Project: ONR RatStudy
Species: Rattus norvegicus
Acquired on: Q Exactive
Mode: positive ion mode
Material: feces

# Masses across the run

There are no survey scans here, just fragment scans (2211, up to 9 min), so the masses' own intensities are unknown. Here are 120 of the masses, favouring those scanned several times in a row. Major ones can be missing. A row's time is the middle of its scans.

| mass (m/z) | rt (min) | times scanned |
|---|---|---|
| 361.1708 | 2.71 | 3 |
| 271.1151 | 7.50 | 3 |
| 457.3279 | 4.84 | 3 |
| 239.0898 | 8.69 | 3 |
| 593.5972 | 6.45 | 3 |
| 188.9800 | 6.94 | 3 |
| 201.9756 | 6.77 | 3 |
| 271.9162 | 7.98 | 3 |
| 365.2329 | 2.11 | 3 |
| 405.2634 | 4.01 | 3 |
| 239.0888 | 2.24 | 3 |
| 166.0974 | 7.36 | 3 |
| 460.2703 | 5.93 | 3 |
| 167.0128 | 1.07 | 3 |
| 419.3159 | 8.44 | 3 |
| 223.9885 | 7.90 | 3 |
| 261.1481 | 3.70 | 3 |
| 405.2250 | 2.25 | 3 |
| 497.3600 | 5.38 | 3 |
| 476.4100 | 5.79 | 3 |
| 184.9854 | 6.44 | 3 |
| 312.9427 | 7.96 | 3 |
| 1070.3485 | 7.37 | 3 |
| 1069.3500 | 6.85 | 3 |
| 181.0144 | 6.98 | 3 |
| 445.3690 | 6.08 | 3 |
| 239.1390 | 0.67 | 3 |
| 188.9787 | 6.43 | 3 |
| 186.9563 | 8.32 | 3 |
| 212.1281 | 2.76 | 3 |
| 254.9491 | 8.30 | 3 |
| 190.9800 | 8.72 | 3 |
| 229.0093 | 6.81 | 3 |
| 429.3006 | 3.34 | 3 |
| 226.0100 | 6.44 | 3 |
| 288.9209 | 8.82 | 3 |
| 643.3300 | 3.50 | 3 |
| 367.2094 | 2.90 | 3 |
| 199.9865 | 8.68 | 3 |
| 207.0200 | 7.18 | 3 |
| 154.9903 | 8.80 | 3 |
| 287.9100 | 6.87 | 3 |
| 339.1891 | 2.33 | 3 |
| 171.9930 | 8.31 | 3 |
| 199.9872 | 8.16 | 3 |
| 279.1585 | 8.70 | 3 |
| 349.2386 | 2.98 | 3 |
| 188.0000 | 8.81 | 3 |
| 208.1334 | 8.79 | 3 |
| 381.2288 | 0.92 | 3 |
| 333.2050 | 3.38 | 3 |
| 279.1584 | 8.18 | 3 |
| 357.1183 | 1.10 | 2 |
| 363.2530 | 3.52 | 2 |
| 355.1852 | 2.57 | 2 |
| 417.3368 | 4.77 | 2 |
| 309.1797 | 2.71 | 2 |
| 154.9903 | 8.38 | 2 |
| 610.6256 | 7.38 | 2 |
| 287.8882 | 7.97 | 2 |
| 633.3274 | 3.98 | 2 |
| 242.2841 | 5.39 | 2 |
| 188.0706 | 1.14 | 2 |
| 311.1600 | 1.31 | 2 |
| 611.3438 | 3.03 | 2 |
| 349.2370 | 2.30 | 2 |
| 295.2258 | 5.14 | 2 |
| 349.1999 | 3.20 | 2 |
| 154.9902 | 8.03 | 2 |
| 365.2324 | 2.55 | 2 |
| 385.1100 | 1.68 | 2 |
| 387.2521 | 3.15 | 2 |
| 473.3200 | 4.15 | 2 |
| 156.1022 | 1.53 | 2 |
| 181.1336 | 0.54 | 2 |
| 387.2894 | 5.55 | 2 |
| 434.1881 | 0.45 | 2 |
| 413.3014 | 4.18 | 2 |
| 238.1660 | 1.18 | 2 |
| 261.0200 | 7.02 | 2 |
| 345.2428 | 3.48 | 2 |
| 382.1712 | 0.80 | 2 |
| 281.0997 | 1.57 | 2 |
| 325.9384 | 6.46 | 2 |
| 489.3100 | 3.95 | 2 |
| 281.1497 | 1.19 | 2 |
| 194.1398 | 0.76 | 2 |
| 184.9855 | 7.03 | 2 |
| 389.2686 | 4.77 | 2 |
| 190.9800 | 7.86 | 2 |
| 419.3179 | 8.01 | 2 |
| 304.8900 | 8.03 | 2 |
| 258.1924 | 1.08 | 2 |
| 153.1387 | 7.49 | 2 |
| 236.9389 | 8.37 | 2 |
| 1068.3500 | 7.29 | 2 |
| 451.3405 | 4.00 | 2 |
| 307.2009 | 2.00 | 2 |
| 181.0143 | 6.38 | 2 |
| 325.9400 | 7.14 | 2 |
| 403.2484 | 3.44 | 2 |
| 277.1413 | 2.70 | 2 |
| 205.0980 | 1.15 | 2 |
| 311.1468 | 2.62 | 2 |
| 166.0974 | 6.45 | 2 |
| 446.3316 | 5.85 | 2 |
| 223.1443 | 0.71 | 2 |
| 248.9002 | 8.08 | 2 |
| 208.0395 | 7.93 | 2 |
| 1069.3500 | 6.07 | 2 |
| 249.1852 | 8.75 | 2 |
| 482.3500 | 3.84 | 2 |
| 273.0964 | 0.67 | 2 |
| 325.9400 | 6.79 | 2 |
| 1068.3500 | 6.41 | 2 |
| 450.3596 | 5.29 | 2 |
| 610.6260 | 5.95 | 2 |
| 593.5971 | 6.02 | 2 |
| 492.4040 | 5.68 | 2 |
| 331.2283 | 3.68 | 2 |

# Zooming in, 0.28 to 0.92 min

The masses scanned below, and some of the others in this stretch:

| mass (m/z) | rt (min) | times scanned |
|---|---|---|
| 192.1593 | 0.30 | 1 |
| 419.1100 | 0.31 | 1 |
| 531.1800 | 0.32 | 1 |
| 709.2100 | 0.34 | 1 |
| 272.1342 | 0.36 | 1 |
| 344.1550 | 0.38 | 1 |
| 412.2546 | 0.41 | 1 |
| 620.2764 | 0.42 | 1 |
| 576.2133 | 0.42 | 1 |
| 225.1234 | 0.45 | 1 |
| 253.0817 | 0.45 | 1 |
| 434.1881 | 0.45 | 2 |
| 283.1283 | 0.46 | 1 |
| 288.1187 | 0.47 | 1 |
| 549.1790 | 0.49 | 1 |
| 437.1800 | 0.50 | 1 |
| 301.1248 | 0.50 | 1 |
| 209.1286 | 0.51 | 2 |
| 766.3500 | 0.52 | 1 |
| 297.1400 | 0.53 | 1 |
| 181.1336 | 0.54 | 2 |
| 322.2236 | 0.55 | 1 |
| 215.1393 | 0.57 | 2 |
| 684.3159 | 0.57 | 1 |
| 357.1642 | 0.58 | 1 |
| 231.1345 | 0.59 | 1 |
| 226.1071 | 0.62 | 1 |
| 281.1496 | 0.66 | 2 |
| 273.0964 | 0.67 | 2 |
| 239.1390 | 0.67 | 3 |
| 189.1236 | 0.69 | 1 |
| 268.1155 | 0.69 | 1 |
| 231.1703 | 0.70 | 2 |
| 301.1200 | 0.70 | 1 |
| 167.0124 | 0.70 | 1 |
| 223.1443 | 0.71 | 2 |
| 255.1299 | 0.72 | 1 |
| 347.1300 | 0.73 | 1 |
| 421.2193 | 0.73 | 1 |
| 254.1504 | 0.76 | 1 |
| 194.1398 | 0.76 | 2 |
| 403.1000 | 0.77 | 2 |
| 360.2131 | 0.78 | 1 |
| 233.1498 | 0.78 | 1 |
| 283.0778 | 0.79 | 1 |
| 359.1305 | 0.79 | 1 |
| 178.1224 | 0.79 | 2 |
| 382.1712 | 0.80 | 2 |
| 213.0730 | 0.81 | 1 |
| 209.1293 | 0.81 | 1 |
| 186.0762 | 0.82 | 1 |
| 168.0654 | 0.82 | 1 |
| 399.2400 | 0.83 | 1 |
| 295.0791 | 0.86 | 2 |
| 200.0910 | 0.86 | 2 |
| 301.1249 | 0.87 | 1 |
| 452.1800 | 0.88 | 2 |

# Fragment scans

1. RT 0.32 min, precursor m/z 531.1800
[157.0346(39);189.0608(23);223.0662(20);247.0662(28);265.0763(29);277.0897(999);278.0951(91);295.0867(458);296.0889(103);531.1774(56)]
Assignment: Ranked ion formulas (unconfirmed): C26H31N2O8S+ 0.16.

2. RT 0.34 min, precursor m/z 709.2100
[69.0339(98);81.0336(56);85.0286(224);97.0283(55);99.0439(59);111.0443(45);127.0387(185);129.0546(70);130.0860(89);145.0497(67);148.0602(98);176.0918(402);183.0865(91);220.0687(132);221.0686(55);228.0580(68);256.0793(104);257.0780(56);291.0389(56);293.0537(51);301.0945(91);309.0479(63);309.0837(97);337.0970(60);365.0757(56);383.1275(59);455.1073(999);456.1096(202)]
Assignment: Low-mass fragments fit 85.0286 C4H5O2+, 81.0336 C5H5O+, 69.0339 C4H5O+.

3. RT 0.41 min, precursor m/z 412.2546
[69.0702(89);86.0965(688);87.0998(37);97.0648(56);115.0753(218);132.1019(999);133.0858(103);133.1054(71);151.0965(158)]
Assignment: Ranked ion formulas (unconfirmed): C18H38NO9+ 0.67. If C18H38NO9+: assigned product ions: 151.0965 C6H15O4+, 133.0858 C6H13O3+, 115.0753 C6H11O2+, 97.0648 C6H9O+, 69.0702 C5H9+.

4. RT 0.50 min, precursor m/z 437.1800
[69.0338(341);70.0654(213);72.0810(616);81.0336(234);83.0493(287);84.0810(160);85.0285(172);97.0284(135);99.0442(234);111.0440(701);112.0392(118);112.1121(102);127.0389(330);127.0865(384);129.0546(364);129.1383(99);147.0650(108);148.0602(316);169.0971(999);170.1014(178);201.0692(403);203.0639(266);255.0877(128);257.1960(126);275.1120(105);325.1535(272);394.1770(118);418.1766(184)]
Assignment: Low-mass fragments fit 129.1383 C7H17N2+, 112.1121 C7H14N+, 112.0392 C5H6NO2+, 99.0442 C5H7O2+, 85.0285 C4H5O2+, 84.0810 C5H10N+, 83.0493 C5H7O+, 81.0336 C5H5O+, 72.0810 C4H10N+, 70.0654 C4H8N+, 69.0338 C4H5O+. Often a marker: 84.0810 (lysine or pipecolate immonium), 70.0654 (proline immonium); isomers are possible.

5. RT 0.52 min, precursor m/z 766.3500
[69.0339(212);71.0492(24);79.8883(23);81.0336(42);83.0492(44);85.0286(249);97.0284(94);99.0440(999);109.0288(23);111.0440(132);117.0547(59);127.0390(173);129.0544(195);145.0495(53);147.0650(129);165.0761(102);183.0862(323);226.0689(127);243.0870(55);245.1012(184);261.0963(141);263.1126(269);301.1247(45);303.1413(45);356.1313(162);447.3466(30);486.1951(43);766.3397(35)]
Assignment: Low-mass fragments fit 117.0547 C5H9O3+, 85.0286 C4H5O2+, 69.0339 C4H5O+.

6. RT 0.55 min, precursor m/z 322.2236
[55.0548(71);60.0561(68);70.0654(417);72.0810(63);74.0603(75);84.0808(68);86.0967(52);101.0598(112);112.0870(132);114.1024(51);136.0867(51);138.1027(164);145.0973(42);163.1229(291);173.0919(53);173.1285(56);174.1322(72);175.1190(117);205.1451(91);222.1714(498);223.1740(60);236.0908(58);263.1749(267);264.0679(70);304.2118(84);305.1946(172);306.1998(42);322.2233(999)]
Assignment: Ranked ion formulas (unconfirmed): C16H28N5O2+ 0.65. If right, neutral C16H27N5O2, [M+H]+. If C16H28N5O2+: assigned ions: 304.2118 C16H26N5O+, 263.1749 C15H23N2O2+, 222.1714 C11H20N5+, 205.1451 C11H17N4+, 175.1190 C6H15N4O2+, 173.1285 C8H17N2O2+, 163.1229 C10H15N2+, 145.0973 C6H13N2O2+, 138.1027 C7H12N3+, 136.0867 C7H10N3+, 114.1024 C5H12N3+, 112.0870 C5H10N3+, 101.0598 C5H9O2+, 86.0967 C5H12N+, 84.0808 C5H10N+, 74.0603 C3H8NO+, 72.0810 C4H10N+, 70.0654 C4H8N+, 55.0548 C4H7+.

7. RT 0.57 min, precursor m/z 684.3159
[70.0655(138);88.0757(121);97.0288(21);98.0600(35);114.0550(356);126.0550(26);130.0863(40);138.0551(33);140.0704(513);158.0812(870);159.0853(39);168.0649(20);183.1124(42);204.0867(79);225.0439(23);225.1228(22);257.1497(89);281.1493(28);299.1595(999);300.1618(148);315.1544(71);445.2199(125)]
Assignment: Low-mass fragments fit 158.0812 C7H12NO3+, 114.0550 C5H8NO2+, 88.0757 C4H10NO+, 70.0655 C4H8N+. Ranked ion formulas (unconfirmed): C28H50N3O16+ 0.22.

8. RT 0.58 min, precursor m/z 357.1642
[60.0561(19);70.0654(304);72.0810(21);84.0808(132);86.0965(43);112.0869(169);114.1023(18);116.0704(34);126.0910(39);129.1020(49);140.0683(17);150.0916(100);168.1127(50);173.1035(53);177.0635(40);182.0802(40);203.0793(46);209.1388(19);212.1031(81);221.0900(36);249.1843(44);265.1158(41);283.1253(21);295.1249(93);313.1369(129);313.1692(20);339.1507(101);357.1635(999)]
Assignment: Low-mass fragments fit 168.1127 C8H14N3O+, 150.0916 C9H12NO+, 116.0704 C5H10NO2+, 114.1023 C5H12N3+, 112.0869 C5H10N3+, 86.0965 C5H12N+, 84.0808 C5H10N+, 72.0810 C4H10N+, 70.0654 C4H8N+. Often a marker: 84.0808 (lysine or pipecolate immonium), 70.0654 (proline immonium); isomers are possible.

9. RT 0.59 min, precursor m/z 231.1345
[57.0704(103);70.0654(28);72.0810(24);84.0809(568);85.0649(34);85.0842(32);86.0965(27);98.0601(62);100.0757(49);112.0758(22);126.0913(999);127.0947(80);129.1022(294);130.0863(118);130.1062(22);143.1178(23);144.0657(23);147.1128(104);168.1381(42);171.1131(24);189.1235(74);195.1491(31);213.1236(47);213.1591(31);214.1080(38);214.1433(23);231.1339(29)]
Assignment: [M+H]+ of C10H18N2O4, probably N,N'-Diacetyl-lysine, CC(=O)NCCCCC(NC(C)=O)C(=O)O. Estimated probability 0.73. Class: Carboxylic acids and derivatives.
Chance of each structure for C10H18N2O4 [M+H]+:
- 0.73 N,N'-Diacetyl-lysine, CC(=O)NCCCCC(NC(C)=O)C(=O)O
- 0.27 something else
Assigned peaks:
- 231.1339 C10H19N2O4+ (precursor)
- 213.1236 C10H17N2O3+ (loss of H2O)
- 189.1235 C8H17N2O3+ (loss of C2H2O)
- 147.1128 C6H15N2O2+ (loss of C4H4O2)
- 130.0863 C6H12NO2+
- 129.1022 C6H13N2O+
- 126.0913 C7H12NO+
- 100.0757 C5H10NO+
- 98.0601 C5H8NO+
- 84.0809 C5H10N+
- 57.0704 C4H9+

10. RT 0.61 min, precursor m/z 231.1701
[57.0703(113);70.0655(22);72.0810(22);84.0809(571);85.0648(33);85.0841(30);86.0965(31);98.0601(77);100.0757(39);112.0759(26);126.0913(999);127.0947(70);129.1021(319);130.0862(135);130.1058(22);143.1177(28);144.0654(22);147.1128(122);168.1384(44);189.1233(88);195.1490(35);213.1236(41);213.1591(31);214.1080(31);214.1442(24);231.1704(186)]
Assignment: C11H23N2O3+; most likely C11H22N2O3 as [M+H]+. No structure assigned. Estimated probability 0.93. Class: Carboxylic acids and derivatives. A better scan would help confirm this.
Assigned peaks:
- 231.1704 C11H23N2O3+ (precursor)
- 189.1233 C8H17N2O3+ (loss of C3H6)
- 168.1384 C10H18NO+ (loss of CH5NO2)
- 147.1128 C6H15N2O2+ (loss of C5H8O)
- 130.0862 C6H12NO2+
- 129.1021 C6H13N2O+
- 126.0913 C7H12NO+
- 98.0601 C5H8NO+
- 84.0809 C5H10N+
- 57.0703 C4H9+

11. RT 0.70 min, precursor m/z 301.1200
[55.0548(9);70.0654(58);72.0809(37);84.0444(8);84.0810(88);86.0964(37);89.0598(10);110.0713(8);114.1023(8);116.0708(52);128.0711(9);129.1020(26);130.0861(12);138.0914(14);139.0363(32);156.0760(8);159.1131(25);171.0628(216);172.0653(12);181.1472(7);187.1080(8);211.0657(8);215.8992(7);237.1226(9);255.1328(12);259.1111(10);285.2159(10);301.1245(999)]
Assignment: Low-mass fragments fit 138.0914 C8H12NO+, 116.0708 C5H10NO2+, 86.0964 C5H12N+, 84.0810 C5H10N+, 72.0809 C4H10N+, 70.0654 C4H8N+. Often a marker: 86.0964 (leucine or isoleucine immonium), 84.0810 (lysine or pipecolate immonium), 70.0654 (proline immonium); isomers are possible.

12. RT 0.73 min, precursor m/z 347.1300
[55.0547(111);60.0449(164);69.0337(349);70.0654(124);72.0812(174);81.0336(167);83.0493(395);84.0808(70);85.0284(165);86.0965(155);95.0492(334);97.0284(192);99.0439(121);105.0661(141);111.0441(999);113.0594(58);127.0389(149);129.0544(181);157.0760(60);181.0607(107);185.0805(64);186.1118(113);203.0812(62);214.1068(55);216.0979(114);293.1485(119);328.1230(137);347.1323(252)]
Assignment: Low-mass fragments fit 157.0760 C10H9N2+, 95.0492 C6H7O+, 86.0965 C5H12N+, 85.0284 C4H5O2+, 84.0808 C5H10N+, 83.0493 C5H7O+, 81.0336 C5H5O+, 72.0812 C4H10N+, 70.0654 C4H8N+, 69.0337 C4H5O+, 60.0449 C2H6NO+, 55.0547 C4H7+. Often a marker: 86.0965 (leucine or isoleucine immonium); isomers are possible.

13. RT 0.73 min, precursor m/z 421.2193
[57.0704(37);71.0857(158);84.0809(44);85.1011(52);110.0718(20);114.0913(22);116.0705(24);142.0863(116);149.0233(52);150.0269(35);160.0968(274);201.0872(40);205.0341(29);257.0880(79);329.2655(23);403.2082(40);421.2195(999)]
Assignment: Neutral losses: H2O to 403.2082. Low-mass fragments fit 116.0705 C5H10NO2+, 85.1011 C6H13+, 84.0809 C5H10N+, 71.0857 C5H11+, 57.0704 C4H9+. Often a marker: 84.0809 (lysine or pipecolate immonium); isomers are possible. Ranked ion formulas (unconfirmed): C18H33N2O9+ 0.25.

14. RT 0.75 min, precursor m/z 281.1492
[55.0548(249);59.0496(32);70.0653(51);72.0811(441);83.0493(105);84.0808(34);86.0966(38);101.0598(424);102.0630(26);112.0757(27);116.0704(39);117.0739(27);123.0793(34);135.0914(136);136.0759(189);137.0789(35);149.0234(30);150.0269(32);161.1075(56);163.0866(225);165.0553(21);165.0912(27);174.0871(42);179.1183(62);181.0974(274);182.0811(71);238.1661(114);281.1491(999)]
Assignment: C14H21N2O4+; most likely C14H20N2O4 as [M+H]+. No structure assigned. A better scan would help confirm this. Estimated probability 0.75.
Chance of each structure for C14H20N2O4 [M+H]+:
- 0.11 Val-Tyr, CC(C)C(N)C(=O)NC(Cc1ccc(O)cc1)C(=O)O
- 0.04 CCCC(N)C(=O)NC(Cc1ccc(O)cc1)C(=O)O
- 0.85 something else
Assigned peaks:
- 281.1491 C14H21N2O4+ (precursor)
- 182.0811 C9H12NO3+ (loss of C5H9NO)
- 181.0974 C9H13N2O2+
- 179.1183 C10H15N2O+
- 165.0553 C9H9O3+
- 163.0866 C9H11N2O+
- 161.1075 C10H13N2+
- 149.0234 C8H5O3+
- 136.0759 C8H10NO+
- 135.0914 C8H11N2+
- 116.0704 C5H10NO2+
- 112.0757 C6H10NO+
- 101.0598 C5H9O2+
- 86.0966 C5H12N+
- 84.0808 C5H10N+
- 83.0493 C5H7O+
- 72.0811 C4H10N+
- 70.0653 C4H8N+
- 59.0496 C3H7O+
- 55.0548 C4H7+

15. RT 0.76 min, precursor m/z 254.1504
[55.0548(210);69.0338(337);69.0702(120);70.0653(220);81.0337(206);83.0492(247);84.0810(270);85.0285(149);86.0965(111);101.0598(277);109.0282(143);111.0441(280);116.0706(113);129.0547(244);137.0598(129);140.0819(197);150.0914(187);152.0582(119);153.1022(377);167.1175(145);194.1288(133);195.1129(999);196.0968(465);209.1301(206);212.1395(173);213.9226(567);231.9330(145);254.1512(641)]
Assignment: Tentative composition C12H20N3O3+. A better scan would help confirm this. Estimated probability 0.70.
Assigned peaks:
- 254.1512 C12H20N3O3+ (precursor)
- 212.1395 C10H18N3O2+ (loss of C2H2O)
- 196.0968 C10H14NO3+ (loss of C2H6N2)
- 195.1129 C10H15N2O2+ (loss of C2H5NO)
- 194.1288 C10H16N3O+ (loss of C2H4O2)
- 167.1175 C9H15N2O+ (loss of C3H5NO2)
- 153.1022 C8H13N2O+
- 152.0582 C7H8N2O2+•
- 150.0914 C9H12NO+
- 140.0819 C6H10N3O+
- 137.0598 C8H9O2+
- 129.0547 C6H9O3+
- 116.0706 C5H10NO2+
- 111.0441 C6H7O2+
- 109.0282 C6H5O2+
- 101.0598 C5H9O2+
- 86.0965 C5H12N+
- 85.0285 C4H5O2+
- 84.0810 C5H10N+
- 83.0492 C5H7O+
- 81.0337 C5H5O+
- 70.0653 C4H8N+
- 69.0702 C5H9+
- 69.0338 C4H5O+
- 55.0548 C4H7+

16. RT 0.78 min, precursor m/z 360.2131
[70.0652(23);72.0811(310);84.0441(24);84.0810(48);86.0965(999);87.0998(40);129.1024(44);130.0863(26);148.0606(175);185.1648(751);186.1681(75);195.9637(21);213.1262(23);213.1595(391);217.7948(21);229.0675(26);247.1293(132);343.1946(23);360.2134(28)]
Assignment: C16H30N3O6+; most likely C16H29N3O6 as [M+H]+. No structure assigned. Estimated probability 0.97. Class: Polypeptides.
Chance of each structure for C16H29N3O6 [M+H]+:
- 0.18 Leu-Val-Glu, CC(C)CC(N)C(=O)NC(C(=O)NC(CCC(=O)O)C(=O)O)C(C)C
- 0.09 Ile-Val-Glu, CCC(C)C(N)C(=O)NC(C(=O)NC(CCC(=O)O)C(=O)O)C(C)C
- 0.04 Val-Leu-Glu, CC(C)CC(NC(=O)C(N)C(C)C)C(=O)NC(CCC(=O)O)C(=O)O
- 0.69 something else
Assigned peaks:
- 360.2134 C16H30N3O6+ (precursor)
- 247.1293 C10H19N2O5+
- 213.1595 C11H21N2O2+
- 185.1648 C10H21N2O+
- 148.0606 C5H10NO4+
- 129.1024 C6H13N2O+
- 86.0965 C5H12N+
- 84.0810 C5H10N+
- 72.0811 C4H10N+

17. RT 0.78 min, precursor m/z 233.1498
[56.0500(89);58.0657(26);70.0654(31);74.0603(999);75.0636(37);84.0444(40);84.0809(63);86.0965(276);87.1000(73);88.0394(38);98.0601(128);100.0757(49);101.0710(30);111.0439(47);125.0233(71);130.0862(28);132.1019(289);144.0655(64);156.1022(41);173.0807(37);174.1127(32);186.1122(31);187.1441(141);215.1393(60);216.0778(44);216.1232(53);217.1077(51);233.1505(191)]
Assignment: C10H21N2O4+; most likely C10H20N2O4 as [M+H]+. No structure assigned. Estimated probability 0.94. Class: Carboxylic acids and derivatives.
Assigned peaks:
- 233.1505 C10H21N2O4+ (precursor)
- 216.1232 C10H18NO4+ (loss of NH3)
- 215.1393 C10H19N2O3+ (loss of H2O)
- 187.1441 C9H19N2O2+ (loss of CH2O2)
- 156.1022 C8H14NO2+ (loss of C2H7NO2)
- 144.0655 C6H10NO3+ (loss of C4H11NO)
- 132.1019 C6H14NO2+
- 125.0233 C6H5O3+
- 111.0439 C6H7O2+
- 100.0757 C5H10NO+
- 98.0601 C5H8NO+
- 86.0965 C5H12N+
- 84.0809 C5H10N+
- 74.0603 C3H8NO+
- 56.0500 C3H6N+

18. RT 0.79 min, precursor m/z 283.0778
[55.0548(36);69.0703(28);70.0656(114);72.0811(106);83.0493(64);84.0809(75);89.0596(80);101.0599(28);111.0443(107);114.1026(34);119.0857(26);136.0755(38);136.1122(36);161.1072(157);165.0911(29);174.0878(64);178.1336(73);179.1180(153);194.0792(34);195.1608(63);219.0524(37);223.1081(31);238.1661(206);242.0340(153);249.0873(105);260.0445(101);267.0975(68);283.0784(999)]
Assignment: Low-mass fragments fit 119.0857 C9H11+, 111.0443 C6H7O2+, 101.0599 C5H9O2+, 89.0596 C4H9O2+, 83.0493 C5H7O+, 72.0811 C4H10N+, 70.0656 C4H8N+, 69.0703 C5H9+, 55.0548 C4H7+. Often a marker: 89.0596 (polyethylene glycol unit), 70.0656 (proline immonium); isomers are possible.

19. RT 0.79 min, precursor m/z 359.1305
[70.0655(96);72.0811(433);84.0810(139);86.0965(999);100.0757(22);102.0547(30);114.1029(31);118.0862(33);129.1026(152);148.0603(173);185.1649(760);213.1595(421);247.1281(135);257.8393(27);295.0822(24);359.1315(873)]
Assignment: Low-mass fragments fit 129.1026 C6H13N2O+, 86.0965 C5H12N+, 84.0810 C5H10N+, 72.0811 C4H10N+, 70.0655 C4H8N+. Often a marker: 86.0965 (leucine or isoleucine immonium); isomers are possible. Ranked ion formulas (unconfirmed): C12H27N2O6S2+ 0.16.

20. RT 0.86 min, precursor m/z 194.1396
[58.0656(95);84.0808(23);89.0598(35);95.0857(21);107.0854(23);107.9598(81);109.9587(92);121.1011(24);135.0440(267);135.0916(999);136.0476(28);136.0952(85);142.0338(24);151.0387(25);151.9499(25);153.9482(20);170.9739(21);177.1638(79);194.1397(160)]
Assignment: Tentative composition C9H16N5+. The call may need more than this one scan. Estimated probability 0.84.
Assigned peaks:
- 194.1397 C9H16N5+ (precursor)
- 135.0916 C8H11N2+ (loss of CH5N3)
- 58.0656 C3H8N+

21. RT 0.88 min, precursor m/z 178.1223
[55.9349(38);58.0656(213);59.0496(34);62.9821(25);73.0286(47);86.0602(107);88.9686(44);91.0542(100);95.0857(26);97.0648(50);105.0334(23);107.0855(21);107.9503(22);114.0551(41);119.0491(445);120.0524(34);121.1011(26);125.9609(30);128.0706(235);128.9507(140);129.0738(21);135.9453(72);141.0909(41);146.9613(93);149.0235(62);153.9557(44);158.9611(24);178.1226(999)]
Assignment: Tentatively trimethyl(phenacyl)azanium, C[N+](C)(C)CC(=O)c1ccccc1 (C11H16NO, [M]+). Estimated probability 0.59.
Chance of each structure for C11H16NO [M]+:
- 0.59 trimethyl(phenacyl)azanium, C[N+](C)(C)CC(=O)c1ccccc1
- 0.41 something else
Assigned peaks:
- 178.1226 C11H16NO+ (precursor)
- 119.0491 C8H7O+ (loss of C3H9N)
- 107.0855 C8H11+ (loss of C3H5NO)
- 105.0334 C7H5O+ (loss of C4H11N)
- 97.0648 C6H9O+ (loss of C5H7N)
- 95.0857 C7H11+ (loss of C4H5NO)
- 91.0542 C7H7+ (loss of C4H9NO)
- 86.0602 C4H8NO+ (loss of C7H8)
- 59.0496 C3H7O+
- 58.0656 C3H8N+

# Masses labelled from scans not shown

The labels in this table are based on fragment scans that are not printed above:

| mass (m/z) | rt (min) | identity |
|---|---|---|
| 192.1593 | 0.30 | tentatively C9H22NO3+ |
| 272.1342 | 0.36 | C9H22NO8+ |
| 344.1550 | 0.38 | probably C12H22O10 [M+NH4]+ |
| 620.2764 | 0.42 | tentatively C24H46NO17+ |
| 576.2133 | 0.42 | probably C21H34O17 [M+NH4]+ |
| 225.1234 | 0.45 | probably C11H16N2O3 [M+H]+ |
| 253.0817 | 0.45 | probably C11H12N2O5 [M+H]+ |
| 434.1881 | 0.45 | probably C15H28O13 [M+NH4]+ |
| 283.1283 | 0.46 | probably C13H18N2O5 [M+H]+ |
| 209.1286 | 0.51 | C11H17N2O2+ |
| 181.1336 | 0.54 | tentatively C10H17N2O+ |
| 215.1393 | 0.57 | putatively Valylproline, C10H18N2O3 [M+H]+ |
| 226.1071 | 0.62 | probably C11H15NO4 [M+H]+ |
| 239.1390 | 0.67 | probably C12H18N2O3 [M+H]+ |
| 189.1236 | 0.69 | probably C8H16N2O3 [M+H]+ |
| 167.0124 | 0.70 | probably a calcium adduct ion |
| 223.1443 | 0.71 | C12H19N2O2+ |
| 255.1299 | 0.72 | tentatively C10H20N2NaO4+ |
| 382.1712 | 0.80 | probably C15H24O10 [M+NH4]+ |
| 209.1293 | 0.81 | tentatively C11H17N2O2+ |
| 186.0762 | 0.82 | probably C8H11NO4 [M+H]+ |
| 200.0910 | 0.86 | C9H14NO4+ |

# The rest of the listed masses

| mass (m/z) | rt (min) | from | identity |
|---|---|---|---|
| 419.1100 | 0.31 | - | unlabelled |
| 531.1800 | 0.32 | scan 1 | unlabelled |
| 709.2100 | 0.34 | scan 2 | unlabelled |
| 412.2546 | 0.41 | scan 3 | unlabelled |
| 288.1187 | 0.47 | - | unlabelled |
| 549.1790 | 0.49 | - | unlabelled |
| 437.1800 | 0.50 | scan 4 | unlabelled |
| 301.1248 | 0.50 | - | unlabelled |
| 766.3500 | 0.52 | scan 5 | unlabelled |
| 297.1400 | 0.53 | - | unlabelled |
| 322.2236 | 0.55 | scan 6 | unlabelled |
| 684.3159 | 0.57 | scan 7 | unlabelled |
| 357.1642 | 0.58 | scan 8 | unlabelled |
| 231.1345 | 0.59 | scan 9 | likely N,N'-Diacetyl-lysine, C10H18N2O4 [M+H]+ |
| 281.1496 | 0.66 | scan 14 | probably C14H20N2O4 [M+H]+ |
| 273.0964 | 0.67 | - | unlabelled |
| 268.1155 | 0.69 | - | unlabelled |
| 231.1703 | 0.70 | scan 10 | probably C11H22N2O3 [M+H]+ |
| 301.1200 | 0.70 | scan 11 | unlabelled |
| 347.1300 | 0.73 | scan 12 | unlabelled |
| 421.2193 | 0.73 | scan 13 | unlabelled |
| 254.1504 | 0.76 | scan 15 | tentatively C12H20N3O3+ |
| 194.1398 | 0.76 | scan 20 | tentatively C9H16N5+ |
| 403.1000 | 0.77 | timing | probably [M+K]+ of the molecule that gives 382.1712 (C15H24O10) |
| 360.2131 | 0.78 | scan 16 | probably C16H29N3O6 [M+H]+ |
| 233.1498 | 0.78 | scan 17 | probably C10H20N2O4 [M+H]+ |
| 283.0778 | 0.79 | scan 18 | unlabelled |
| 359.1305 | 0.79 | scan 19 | unlabelled |
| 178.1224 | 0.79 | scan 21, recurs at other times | tentatively trimethyl(phenacyl)azanium, C11H16NO [M]+ (perhaps background, or a peak's tail) |
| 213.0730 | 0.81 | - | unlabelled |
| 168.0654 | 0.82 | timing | probably [M+H-H2O]+ of the molecule that gives 186.0762 (C8H11NO4) |
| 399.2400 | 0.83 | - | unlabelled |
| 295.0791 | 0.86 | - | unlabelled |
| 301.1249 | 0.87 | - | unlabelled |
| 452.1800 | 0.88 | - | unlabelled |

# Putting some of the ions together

- At 0.80 min, 2 masses probably come from one molecule, C15H24O10: 382.1712 [M+NH4]+ and 403.1000 [M+K]+.
- At 0.82 min, 2 masses probably come from one molecule, C8H11NO4: 186.0762 [M+H]+ and 168.0654 [M+H-H2O]+.